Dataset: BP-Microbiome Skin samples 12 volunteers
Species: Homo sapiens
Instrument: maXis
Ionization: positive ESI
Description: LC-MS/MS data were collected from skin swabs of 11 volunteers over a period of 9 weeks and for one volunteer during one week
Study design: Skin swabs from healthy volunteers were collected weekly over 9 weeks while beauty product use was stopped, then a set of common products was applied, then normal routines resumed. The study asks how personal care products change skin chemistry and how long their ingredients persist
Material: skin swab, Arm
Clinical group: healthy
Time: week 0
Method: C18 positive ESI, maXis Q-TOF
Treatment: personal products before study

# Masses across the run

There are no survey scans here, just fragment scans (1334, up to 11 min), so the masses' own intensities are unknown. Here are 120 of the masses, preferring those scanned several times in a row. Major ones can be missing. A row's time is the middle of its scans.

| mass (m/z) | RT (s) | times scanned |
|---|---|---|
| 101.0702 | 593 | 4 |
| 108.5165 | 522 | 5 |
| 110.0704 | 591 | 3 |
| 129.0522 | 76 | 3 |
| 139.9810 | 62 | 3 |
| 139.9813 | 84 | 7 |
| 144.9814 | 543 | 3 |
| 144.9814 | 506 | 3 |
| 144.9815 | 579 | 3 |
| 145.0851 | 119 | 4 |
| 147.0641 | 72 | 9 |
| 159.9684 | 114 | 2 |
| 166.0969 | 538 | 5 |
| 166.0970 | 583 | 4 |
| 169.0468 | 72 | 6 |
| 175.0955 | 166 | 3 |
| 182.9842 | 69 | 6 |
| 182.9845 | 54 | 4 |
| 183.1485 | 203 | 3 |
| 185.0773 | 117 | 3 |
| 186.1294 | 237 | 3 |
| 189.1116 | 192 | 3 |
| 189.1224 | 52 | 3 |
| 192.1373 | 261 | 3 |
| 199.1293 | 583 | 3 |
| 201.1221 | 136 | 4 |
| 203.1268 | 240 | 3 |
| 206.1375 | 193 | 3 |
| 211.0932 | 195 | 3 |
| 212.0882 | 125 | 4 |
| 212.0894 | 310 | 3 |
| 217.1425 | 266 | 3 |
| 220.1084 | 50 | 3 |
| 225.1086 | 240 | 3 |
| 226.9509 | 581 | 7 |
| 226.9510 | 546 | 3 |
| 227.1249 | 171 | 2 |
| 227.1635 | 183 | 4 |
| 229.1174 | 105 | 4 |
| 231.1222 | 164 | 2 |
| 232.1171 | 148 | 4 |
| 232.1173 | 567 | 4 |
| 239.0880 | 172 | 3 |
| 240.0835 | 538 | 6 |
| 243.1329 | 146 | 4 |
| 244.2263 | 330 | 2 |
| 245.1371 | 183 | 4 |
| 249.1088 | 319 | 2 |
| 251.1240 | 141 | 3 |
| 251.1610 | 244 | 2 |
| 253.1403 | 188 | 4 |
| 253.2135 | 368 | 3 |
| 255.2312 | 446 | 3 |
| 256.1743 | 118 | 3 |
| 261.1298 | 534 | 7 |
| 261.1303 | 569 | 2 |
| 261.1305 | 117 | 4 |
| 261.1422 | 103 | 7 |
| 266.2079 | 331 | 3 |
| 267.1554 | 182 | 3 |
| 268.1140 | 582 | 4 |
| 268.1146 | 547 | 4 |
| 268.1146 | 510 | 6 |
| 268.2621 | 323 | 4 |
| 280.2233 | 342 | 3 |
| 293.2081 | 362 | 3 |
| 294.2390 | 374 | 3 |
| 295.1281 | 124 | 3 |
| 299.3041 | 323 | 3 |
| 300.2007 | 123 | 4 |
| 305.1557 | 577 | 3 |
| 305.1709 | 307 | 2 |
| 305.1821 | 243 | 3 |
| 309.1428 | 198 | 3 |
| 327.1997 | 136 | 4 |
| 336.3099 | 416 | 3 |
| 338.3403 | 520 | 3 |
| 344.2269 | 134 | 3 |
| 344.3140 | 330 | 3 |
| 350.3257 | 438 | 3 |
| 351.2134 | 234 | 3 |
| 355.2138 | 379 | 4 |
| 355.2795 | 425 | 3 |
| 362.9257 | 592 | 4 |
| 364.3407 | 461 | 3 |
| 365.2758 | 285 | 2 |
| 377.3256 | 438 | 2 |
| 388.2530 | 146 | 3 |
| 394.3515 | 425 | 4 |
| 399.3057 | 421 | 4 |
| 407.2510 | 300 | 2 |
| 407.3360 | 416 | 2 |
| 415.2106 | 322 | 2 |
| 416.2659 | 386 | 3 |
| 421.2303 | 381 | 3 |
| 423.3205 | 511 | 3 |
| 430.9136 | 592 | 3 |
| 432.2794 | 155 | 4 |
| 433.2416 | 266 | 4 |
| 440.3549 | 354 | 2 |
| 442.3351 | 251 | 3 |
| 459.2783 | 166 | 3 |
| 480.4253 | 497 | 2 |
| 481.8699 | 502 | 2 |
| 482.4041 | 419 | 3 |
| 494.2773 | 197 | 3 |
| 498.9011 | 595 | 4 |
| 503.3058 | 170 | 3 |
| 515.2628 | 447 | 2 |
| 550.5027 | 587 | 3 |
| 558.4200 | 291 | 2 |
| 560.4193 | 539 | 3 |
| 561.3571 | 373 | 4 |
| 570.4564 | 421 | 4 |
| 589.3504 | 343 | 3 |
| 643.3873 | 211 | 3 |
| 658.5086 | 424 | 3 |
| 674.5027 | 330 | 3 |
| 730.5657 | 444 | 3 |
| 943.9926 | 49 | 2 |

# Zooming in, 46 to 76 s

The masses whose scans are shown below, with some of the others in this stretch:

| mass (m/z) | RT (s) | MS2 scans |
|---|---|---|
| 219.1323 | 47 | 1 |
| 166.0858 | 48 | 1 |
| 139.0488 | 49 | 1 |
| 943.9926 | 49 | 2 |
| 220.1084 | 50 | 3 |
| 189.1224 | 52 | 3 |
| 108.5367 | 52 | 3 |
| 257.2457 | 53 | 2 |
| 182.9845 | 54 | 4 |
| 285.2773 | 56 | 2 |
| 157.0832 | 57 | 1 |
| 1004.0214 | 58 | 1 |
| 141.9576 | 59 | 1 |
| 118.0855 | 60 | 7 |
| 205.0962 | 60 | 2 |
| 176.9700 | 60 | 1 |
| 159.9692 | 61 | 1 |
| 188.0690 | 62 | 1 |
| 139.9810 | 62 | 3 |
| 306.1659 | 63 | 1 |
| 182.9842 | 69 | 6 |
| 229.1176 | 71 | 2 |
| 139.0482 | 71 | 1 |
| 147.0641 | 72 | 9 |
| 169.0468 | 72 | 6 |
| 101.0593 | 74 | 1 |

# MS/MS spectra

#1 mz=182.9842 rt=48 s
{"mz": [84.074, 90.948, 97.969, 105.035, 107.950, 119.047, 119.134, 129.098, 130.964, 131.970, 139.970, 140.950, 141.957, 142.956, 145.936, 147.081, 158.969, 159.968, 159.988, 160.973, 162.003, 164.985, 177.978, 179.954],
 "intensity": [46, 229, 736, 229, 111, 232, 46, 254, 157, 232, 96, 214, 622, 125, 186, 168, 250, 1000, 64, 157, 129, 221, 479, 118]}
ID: Likely inorganic or metal-containing ion. A better scan would help confirm this. Confidence 0.78.

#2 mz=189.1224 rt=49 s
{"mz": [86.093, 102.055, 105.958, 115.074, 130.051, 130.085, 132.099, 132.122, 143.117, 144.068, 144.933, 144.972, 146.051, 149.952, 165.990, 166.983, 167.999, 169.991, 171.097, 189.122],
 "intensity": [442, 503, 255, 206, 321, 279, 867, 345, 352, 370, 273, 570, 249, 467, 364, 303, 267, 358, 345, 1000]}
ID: Ion formula C8H17N2O3+; adduct and structure open. A better scan would help confirm this. Some main peaks are unassigned, so the spectrum may be mixed.

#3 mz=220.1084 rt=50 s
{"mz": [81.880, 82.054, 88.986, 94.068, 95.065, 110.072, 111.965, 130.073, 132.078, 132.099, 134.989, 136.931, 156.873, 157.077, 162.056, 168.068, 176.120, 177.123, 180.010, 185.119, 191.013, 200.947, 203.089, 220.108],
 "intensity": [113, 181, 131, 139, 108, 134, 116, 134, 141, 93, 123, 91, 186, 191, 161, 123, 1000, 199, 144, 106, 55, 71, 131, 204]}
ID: Ion formula probably C11H14N3O2+. The call may need more than this one scan.

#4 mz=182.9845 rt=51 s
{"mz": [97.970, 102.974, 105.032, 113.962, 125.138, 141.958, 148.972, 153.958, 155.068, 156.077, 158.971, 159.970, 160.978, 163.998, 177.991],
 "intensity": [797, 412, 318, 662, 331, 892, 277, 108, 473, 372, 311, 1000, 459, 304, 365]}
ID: Likely inorganic or metal-containing ion. A better scan would help confirm this. Confidence 0.77.

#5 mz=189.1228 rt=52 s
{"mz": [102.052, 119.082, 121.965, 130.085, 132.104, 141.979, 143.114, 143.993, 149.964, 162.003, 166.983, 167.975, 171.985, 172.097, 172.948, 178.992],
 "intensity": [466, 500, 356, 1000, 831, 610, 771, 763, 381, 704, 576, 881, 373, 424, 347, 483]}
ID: Likely formula C8H16N2O3 ([M+H]+, ion C8H17N2O3+). Some main peaks are unassigned, so the spectrum may be mixed.

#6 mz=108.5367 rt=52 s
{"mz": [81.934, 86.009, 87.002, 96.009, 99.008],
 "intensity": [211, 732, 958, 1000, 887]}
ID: No formula scored well. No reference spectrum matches.

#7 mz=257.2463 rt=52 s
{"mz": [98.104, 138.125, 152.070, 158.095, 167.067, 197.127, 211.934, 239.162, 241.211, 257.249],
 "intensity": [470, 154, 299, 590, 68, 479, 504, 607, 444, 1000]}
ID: Ion formula probably C16H33O2+. A better scan would help confirm this. Some main peaks are unassigned, so the spectrum may be mixed.

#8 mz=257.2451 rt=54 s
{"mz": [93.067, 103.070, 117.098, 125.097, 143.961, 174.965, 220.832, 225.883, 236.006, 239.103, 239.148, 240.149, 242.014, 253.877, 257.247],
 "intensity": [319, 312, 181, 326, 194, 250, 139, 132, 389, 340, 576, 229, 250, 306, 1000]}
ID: Ion formula probably C16H33O2+. A better scan would help confirm this. Some main peaks are unassigned, so the spectrum may be mixed.

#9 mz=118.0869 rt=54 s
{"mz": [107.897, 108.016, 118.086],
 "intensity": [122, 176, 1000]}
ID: Ion formula probably C5H12NO2+. A better scan would help confirm this.

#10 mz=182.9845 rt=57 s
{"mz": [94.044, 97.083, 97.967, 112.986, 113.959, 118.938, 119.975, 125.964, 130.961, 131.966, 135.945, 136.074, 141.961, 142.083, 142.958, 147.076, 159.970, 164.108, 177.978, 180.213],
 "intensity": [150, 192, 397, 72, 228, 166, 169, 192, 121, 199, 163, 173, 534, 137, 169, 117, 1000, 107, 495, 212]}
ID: Likely inorganic or metal-containing ion. A better scan would help confirm this. Confidence 0.78.

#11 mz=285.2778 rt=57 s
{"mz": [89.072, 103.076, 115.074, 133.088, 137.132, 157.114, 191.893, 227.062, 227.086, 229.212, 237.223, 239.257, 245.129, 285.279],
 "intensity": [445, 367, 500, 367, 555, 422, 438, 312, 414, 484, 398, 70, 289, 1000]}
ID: Ion formula probably C18H37O2+. A better scan would help confirm this. Some main peaks are unassigned, so the spectrum may be mixed.

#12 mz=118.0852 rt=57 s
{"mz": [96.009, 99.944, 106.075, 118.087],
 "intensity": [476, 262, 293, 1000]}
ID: Ion formula probably C5H12NO2+. A better scan would help confirm this.

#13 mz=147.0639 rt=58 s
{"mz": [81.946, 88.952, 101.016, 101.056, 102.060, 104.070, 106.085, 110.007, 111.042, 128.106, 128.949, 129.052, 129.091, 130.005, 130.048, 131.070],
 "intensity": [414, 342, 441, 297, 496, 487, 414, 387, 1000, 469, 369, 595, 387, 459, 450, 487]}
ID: Ion formula probably C6H11O4+. A better scan would help confirm this. Some main peaks are unassigned, so the spectrum may be mixed.

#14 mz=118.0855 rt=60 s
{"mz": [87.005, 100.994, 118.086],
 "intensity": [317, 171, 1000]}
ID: Ion formula probably C5H12NO2+. A better scan would help confirm this.

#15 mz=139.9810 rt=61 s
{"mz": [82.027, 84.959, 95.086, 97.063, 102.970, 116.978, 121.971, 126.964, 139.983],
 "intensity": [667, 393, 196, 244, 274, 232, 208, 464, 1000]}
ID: Likely inorganic or metal-containing ion. A better scan would help confirm this. Confidence 0.70.

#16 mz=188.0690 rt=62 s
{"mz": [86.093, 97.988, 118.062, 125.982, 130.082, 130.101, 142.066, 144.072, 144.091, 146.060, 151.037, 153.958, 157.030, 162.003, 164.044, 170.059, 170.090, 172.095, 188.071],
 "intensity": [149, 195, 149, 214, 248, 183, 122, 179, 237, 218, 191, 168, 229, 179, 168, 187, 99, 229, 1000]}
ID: Ion formula C11H10NO2+; adduct and structure open. A better scan would help confirm this. Some main peaks are unassigned, so the spectrum may be mixed.

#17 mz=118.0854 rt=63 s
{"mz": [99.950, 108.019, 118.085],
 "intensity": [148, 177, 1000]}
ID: Ion formula probably C5H12NO2+. A better scan would help confirm this.

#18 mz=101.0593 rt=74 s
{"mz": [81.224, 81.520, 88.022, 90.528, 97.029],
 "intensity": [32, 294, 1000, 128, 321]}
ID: Ion formula probably C5H9O2+. Possibly formed in the source. Some main peaks are unassigned, so the spectrum may be mixed.

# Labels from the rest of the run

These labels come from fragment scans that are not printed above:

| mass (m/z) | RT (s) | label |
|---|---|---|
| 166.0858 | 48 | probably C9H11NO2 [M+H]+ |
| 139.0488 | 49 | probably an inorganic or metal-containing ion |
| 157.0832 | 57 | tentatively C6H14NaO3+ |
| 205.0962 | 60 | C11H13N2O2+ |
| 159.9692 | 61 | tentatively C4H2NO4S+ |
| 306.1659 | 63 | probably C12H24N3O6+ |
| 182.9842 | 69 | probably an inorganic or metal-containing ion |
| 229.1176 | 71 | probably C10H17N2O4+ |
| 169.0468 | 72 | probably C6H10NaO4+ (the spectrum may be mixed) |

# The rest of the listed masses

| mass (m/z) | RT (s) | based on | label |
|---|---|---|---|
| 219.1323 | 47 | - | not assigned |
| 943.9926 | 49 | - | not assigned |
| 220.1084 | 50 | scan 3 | tentatively C11H14N3O2+ |
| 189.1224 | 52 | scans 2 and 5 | probably C8H16N2O3 [M+H]+ (the spectrum may be mixed) |
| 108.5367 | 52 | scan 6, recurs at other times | not assigned (perhaps background, or a peak's tail) |
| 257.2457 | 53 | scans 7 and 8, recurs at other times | tentatively C16H33O2+ (the spectrum may be mixed) (perhaps background, or a peak's tail) |
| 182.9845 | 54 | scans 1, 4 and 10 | probably an inorganic or metal-containing ion |
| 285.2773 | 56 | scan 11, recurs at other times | tentatively C18H37O2+ (the spectrum may be mixed) (perhaps background, or a peak's tail) |
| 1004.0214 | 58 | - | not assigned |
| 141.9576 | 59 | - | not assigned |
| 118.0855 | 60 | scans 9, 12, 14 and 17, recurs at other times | tentatively C5H12NO2+ (perhaps background, or a peak's tail) |
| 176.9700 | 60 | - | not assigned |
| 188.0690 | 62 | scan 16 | probably C11H10NO2+ (the spectrum may be mixed) |
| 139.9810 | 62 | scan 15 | probably an inorganic or metal-containing ion |
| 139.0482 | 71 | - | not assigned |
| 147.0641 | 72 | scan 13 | tentatively C6H11O4+ (the spectrum may be mixed) |
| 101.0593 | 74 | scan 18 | tentatively C5H9O2+ (the spectrum may be mixed) |